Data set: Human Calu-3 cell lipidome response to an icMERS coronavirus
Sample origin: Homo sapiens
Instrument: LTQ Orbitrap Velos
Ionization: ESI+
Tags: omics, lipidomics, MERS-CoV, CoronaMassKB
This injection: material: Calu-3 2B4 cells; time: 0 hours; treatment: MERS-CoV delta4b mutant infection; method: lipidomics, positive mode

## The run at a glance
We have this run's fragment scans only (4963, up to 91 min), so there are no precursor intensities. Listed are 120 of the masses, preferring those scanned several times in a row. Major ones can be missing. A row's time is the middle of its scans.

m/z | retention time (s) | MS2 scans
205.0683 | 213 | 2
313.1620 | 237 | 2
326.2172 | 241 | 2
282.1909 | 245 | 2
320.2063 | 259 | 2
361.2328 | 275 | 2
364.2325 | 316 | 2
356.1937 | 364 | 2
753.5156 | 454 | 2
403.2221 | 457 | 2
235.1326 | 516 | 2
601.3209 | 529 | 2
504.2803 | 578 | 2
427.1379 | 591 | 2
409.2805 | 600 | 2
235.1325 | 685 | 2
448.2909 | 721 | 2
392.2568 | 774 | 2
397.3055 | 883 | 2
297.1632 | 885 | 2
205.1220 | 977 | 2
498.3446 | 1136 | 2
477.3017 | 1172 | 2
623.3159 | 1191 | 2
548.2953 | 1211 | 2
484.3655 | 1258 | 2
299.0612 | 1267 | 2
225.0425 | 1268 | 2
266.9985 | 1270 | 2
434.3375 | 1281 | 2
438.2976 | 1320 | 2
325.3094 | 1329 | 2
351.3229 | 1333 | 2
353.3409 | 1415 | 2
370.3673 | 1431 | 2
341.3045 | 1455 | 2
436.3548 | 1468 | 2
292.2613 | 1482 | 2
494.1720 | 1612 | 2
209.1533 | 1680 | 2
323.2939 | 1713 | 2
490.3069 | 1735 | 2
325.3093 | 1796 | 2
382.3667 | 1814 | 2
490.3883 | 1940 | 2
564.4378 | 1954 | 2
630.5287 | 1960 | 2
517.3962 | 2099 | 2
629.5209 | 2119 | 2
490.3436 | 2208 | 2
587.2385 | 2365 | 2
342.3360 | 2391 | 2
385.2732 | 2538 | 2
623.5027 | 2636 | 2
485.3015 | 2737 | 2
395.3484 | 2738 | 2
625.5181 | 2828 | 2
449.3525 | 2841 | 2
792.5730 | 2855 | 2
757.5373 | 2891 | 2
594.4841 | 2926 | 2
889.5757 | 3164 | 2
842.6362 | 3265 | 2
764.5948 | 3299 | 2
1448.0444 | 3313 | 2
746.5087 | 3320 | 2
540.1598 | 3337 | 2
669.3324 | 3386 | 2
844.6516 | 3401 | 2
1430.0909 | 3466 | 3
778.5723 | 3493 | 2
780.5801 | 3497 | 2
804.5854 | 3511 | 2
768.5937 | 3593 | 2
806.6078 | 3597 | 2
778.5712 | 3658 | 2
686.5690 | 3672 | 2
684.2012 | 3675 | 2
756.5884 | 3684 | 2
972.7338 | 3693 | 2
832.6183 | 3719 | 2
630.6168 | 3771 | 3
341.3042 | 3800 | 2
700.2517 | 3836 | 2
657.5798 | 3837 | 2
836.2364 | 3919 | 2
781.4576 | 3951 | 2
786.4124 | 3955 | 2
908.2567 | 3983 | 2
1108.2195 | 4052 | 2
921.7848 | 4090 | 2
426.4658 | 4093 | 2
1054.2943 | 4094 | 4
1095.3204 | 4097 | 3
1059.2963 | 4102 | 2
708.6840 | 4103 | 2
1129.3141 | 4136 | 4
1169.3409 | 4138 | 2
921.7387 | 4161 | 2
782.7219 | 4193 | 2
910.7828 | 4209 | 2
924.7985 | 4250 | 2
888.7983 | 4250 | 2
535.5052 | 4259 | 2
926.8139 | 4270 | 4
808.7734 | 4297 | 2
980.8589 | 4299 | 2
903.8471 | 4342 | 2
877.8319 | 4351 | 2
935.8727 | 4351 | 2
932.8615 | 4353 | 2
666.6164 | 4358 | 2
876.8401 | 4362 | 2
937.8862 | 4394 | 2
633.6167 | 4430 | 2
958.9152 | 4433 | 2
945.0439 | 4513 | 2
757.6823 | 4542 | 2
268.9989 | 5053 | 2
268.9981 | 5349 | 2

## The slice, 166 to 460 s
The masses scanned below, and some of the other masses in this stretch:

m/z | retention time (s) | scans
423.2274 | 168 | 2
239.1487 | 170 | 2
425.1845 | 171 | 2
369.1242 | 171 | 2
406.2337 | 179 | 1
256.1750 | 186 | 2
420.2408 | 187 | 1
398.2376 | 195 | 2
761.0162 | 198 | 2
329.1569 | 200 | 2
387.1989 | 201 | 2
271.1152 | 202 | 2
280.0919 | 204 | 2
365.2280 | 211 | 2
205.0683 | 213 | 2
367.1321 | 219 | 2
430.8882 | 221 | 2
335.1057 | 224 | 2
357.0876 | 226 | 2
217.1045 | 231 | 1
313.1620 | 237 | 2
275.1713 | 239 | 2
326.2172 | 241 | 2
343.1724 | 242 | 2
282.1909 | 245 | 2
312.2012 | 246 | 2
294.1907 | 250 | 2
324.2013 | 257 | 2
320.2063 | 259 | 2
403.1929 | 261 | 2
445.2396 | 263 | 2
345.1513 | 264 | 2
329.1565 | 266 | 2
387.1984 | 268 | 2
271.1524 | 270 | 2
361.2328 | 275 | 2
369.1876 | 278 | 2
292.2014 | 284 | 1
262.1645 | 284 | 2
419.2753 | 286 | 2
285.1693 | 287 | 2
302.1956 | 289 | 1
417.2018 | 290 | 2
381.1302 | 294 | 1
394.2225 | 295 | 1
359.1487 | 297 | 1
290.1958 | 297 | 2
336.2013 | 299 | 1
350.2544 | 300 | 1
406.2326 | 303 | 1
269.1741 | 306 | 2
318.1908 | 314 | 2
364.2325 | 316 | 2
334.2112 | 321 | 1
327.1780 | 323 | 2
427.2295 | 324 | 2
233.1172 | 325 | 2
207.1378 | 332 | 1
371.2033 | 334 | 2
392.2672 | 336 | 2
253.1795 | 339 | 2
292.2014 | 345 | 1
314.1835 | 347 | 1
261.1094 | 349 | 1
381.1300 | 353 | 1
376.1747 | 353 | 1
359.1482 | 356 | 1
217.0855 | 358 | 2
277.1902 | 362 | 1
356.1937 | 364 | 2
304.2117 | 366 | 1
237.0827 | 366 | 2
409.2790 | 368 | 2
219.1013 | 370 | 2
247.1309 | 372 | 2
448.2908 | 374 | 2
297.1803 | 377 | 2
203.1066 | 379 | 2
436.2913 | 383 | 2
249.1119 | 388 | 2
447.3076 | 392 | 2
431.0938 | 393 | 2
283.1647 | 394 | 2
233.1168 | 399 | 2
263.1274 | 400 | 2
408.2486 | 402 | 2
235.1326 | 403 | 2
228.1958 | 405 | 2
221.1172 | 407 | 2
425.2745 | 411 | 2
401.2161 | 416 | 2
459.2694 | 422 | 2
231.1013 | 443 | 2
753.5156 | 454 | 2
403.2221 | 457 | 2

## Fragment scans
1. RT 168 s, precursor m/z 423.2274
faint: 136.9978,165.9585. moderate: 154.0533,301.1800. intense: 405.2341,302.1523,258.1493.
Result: Ion formula C25H31N2O4+; adduct and structure open. This scan alone may not settle the call. Some main peaks are unassigned, so the spectrum may be mixed.

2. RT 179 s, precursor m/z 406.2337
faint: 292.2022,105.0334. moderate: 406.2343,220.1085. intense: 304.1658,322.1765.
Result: Formula candidates: C21H32N3O5+, score 0.42.

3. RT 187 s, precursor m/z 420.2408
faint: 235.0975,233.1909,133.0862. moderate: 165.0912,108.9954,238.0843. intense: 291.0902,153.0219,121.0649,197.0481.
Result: Tentatively entsufon, CC(C)(C)CC(C)(C)c1ccc(OCCOCCOCCS(=O)(=O)O)cc1 or a related isomer (C20H34O6S, [M+NH4]+). Estimated probability 0.53. Class: Benzene and substituted derivatives.
Candidates for C20H34O6S [M+NH4]+, with the chance of each:
- 0.49 entsufon, CC(C)(C)CC(C)(C)c1ccc(OCCOCCOCCS(=O)(=O)O)cc1
- 0.51 none of these

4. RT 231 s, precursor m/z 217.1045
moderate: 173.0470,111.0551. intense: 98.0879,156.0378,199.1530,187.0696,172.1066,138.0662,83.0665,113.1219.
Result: Small ions: 138.0662 C6H8N3O+, 111.0551 C5H7N2O+.

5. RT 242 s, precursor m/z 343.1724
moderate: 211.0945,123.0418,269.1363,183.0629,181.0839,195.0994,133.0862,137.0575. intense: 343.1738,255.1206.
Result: Small ions: 133.0862 C6H13O3+. Possible markers: 133.0862 (polyethylene glycol unit). Formula candidates: C15H28NaO7+, score 0.12.

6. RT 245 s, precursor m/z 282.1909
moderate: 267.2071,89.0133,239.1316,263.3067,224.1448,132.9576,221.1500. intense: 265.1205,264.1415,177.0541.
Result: Best ion formula, uncertain: C12H28NO6+. This scan alone may not settle the call. Some main peaks are unassigned, so the spectrum may be mixed.

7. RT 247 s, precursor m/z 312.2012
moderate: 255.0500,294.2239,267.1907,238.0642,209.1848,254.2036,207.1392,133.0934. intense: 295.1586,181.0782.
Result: Ion formula C13H30NO7+; adduct and structure open. This scan alone may not settle the call. Some main peaks are unassigned, so the spectrum may be mixed.

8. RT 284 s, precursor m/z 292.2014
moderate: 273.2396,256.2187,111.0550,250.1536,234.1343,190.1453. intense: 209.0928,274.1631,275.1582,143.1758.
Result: Best ion formula, uncertain: C16H26N3O2+. This scan alone may not settle the call. Some main peaks are unassigned, so the spectrum may be mixed.

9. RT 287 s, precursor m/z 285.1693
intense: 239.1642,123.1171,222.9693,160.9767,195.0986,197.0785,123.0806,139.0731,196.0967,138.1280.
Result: Precursor loses CH2O2 to 239.1642, C6H10O5 to 123.1171. Ion formula C15H25O5+; adduct and structure open. This scan alone may not settle the call.

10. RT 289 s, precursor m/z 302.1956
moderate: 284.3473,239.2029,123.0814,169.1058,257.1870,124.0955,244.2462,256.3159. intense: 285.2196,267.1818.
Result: Best ion formula, uncertain: C15H28NO5+. Some main peaks are unassigned, so the spectrum may be mixed.

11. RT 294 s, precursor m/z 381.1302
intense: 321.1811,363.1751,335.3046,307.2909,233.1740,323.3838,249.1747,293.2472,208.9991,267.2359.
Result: Best ion formula, uncertain: C20H22NaO6+. Some main peaks are unassigned, so the spectrum may be mixed.

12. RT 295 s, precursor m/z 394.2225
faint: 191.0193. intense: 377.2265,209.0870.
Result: Best ion formula, uncertain: C21H32NO6+. This scan alone may not settle the call. Some main peaks are unassigned, so the spectrum may be mixed.

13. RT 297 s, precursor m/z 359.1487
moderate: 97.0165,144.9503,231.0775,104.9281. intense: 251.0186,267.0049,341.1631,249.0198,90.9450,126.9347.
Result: Best ion formula, uncertain: C20H23O6+. This scan alone may not settle the call. Some main peaks are unassigned, so the spectrum may be mixed.

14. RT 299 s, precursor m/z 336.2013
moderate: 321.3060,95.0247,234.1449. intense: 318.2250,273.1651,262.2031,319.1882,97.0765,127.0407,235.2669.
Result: Precursor loses C2H2O3 to 262.2031. Small ions: 97.0765 C5H9N2+, 95.0247 C4H3N2O+.

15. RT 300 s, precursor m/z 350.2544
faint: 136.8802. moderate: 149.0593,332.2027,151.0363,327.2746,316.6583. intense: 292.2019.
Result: Unknown.

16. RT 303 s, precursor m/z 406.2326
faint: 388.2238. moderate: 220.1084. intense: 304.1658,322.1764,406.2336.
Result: Formula candidates: C21H32N3O5+, score 0.86. If right, neutral C21H31N3O5, [M+H]+. Assuming C21H32N3O5+: fragments: 322.1764 C16H24N3O4+, 304.1658 C16H22N3O3+, 220.1084 C11H14N3O2+.

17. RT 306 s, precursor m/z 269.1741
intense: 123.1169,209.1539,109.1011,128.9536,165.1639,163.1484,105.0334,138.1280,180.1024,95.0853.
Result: Precursor loses C2H4O2 to 209.1539, C6H10O4 to 123.1169. Fragment formulas: 209.1539 C13H21O2+, 123.1169 C9H15+. Ion C15H25O4+, likely [M+H]+ of C15H24O4; structure open. Estimated probability 0.73.

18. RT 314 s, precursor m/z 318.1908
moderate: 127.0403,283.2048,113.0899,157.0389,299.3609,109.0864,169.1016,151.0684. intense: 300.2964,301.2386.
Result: Best ion formula, uncertain: C15H28NO6+. This scan alone may not settle the call. Some main peaks are unassigned, so the spectrum may be mixed.

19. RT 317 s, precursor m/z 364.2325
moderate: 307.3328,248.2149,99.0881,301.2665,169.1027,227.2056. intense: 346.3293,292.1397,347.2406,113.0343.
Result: Best ion formula, uncertain: C17H34NO7+. This ion alone may not settle the call. Some main peaks are unassigned, so the spectrum may be mixed.

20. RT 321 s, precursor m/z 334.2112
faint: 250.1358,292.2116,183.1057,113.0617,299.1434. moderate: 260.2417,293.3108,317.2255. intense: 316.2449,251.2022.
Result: Best ion formula, uncertain: C18H28N3O3+. This scan alone may not settle the call. Some main peaks are unassigned, so the spectrum may be mixed.

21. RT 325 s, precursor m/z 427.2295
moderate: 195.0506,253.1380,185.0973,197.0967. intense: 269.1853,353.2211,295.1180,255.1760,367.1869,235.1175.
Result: Ion formula C20H36NaO8+; adduct and structure open. This scan alone may not settle the call.

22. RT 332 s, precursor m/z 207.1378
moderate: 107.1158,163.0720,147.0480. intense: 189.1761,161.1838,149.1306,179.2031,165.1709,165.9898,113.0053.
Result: Ion formula C13H19O2+; adduct and structure open. This scan alone may not settle the call. Some main peaks are unassigned, so the spectrum may be mixed.

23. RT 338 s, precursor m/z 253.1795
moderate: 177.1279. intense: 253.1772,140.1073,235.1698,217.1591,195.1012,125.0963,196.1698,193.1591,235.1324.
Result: Precursor loses H2O to 235.1698, 2 H2O to 217.1591, C2H4O2 to 193.1591. Small ions: 125.0963 C8H13O+.

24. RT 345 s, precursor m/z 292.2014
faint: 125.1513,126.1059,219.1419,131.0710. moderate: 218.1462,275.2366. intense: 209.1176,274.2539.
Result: Best ion formula, uncertain: C16H26N3O2+. This scan alone may not settle the call.

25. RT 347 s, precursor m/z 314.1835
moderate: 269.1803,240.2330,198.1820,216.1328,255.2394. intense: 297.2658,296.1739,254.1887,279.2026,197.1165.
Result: Precursor loses H2O to 296.1739. Best ion formula, uncertain: C16H25N3NaO2+. This ion alone may not settle the call. Some main peaks are unassigned, so the spectrum may be mixed.

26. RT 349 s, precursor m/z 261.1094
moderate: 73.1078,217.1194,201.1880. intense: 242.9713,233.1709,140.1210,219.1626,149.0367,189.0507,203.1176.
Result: Precursor loses CO2 to 217.1194. Best ion formula, uncertain: C13H18NaO4+. This scan alone may not settle the call. Some main peaks are unassigned, so the spectrum may be mixed.

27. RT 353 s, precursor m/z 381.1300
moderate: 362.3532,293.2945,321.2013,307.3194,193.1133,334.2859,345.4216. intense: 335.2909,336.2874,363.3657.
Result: Best ion formula, uncertain: C20H22NaO6+. Some main peaks are unassigned, so the spectrum may be mixed.

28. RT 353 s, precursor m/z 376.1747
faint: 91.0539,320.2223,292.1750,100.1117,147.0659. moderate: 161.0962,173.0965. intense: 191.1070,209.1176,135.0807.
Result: Ion C20H26NO6+, likely [M+NH4]+ of C20H22O6; structure open. Estimated probability 0.81.

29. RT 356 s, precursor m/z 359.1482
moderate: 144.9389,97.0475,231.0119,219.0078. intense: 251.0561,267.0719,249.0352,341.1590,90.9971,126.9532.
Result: Best ion formula, uncertain: C20H23O6+. Some main peaks are unassigned, so the spectrum may be mixed.

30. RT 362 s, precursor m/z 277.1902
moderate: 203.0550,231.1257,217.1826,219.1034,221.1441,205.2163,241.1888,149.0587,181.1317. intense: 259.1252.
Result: Best ion formula, uncertain: C16H25N2O2+. This scan alone may not settle the call. Some main peaks are unassigned, so the spectrum may be mixed.

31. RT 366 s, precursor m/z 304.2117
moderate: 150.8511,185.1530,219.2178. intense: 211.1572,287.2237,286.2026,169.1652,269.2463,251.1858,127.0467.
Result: Precursor loses H2O to 286.2026. Best ion formula, uncertain: C15H30NO5+.

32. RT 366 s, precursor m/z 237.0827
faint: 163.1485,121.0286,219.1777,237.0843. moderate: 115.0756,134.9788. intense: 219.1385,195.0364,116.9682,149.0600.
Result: Reads as inorganic or metal-containing ion. Estimated probability 0.54.

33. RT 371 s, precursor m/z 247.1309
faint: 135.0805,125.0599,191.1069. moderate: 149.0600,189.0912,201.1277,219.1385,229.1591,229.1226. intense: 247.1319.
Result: Best ion formula, uncertain: C15H19O3+. Estimated probability 0.89.

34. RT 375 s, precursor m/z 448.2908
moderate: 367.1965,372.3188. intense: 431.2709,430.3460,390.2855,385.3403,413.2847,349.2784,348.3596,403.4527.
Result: No annotation.

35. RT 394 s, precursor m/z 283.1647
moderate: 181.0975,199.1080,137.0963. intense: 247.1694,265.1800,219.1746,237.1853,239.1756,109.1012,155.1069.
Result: Precursor loses CO2 to 239.1756. Small ions: 155.1069 C9H15O2+, 137.0963 C9H13O+, 109.1012 C8H13+.

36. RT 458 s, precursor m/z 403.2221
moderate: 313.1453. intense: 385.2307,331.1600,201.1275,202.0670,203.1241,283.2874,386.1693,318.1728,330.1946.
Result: Best ion formula, uncertain: C22H31N2O5+. This scan alone may not settle the call. Some main peaks are unassigned, so the spectrum may be mixed.

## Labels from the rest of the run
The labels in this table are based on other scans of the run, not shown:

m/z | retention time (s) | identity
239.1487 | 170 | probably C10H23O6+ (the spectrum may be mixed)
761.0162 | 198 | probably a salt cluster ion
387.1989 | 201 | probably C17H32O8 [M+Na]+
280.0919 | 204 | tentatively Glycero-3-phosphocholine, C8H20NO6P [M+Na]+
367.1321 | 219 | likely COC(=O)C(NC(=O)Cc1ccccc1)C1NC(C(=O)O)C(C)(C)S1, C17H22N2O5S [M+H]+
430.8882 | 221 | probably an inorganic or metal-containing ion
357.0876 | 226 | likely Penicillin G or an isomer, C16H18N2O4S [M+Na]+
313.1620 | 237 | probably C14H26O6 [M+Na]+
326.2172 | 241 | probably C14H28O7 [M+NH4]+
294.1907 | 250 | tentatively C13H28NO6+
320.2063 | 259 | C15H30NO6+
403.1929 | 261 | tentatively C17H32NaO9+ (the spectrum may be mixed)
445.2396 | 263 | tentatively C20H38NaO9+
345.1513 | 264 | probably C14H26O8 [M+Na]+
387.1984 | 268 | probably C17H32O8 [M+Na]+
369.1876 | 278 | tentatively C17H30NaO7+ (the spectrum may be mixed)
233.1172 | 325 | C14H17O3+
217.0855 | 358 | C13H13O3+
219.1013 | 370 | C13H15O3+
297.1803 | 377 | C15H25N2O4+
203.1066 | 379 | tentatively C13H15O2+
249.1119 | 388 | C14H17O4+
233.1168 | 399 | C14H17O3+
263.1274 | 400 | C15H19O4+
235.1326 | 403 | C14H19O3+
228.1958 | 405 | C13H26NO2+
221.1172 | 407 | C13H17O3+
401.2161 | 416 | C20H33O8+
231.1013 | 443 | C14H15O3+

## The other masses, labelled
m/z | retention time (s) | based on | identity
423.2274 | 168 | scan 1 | probably C25H31N2O4+ (the spectrum may be mixed)
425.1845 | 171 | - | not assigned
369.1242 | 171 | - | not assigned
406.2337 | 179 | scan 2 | not assigned
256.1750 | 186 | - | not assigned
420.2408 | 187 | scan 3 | tentatively entsufon or an isomer, C20H34O6S [M+NH4]+, usually a lab contaminant
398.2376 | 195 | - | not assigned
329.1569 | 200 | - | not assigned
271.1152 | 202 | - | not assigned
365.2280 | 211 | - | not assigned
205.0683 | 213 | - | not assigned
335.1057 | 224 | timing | probably [M+H]+ of the molecule that gives 357.0876 (likely Penicillin G or an isomer)
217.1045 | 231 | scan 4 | not assigned
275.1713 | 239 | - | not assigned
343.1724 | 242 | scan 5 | not assigned
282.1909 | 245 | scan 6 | tentatively C12H28NO6+ (the spectrum may be mixed)
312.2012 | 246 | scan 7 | probably C13H30NO7+ (the spectrum may be mixed)
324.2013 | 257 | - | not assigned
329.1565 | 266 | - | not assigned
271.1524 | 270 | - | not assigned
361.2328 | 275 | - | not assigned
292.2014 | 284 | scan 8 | tentatively C16H26N3O2+ (the spectrum may be mixed)
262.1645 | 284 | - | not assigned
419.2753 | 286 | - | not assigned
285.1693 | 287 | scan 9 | probably C15H25O5+
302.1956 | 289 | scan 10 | tentatively C15H28NO5+ (the spectrum may be mixed)
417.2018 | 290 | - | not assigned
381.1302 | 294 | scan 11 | tentatively C20H22NaO6+ (the spectrum may be mixed)
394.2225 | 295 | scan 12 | tentatively C21H32NO6+ (the spectrum may be mixed)
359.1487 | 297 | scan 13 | tentatively C20H23O6+ (the spectrum may be mixed)
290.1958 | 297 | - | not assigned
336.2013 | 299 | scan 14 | not assigned
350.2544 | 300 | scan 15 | not assigned
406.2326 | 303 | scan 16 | not assigned
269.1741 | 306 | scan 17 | probably C15H24O4 [M+H]+
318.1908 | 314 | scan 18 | tentatively C15H28NO6+ (the spectrum may be mixed)
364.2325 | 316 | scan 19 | tentatively C17H34NO7+ (the spectrum may be mixed)
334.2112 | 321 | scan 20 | tentatively C18H28N3O3+ (the spectrum may be mixed)
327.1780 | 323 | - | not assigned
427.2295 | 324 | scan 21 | probably C20H36NaO8+
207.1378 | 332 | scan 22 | probably C13H19O2+ (the spectrum may be mixed)
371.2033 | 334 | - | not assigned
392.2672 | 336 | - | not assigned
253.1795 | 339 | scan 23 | not assigned
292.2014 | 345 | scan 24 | tentatively C16H26N3O2+
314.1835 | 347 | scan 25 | tentatively C16H25N3NaO2+ (the spectrum may be mixed)
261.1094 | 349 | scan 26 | tentatively C13H18NaO4+ (the spectrum may be mixed)
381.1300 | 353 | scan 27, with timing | probably [M+Na]+ of the molecule that gives 376.1747 (C20H22O6)
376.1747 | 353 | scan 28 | probably C20H22O6 [M+NH4]+
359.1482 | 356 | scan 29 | tentatively C20H23O6+ (the spectrum may be mixed)
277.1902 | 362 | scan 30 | tentatively C16H25N2O2+ (the spectrum may be mixed)
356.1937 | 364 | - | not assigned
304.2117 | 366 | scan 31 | tentatively C15H30NO5+
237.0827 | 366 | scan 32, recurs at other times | probably an inorganic or metal-containing ion (perhaps background, or a peak's tail)
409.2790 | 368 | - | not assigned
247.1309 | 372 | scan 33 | tentatively C15H19O3+
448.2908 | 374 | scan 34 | not assigned
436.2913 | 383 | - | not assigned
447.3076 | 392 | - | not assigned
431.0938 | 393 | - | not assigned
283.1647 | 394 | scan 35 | not assigned
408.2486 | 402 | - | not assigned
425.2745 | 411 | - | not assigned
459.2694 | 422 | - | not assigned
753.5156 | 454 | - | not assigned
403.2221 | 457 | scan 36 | tentatively C22H31N2O5+ (the spectrum may be mixed)

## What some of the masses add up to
- At 226 s, 2 masses probably come from one molecule, likely Penicillin G or an isomer (C16H18N2O4S): 357.0876 [M+Na]+ and 335.1057 [M+H]+.
- At 353 s, 2 masses probably come from one molecule, C20H22O6: 376.1747 [M+NH4]+ and 381.1300 [M+Na]+.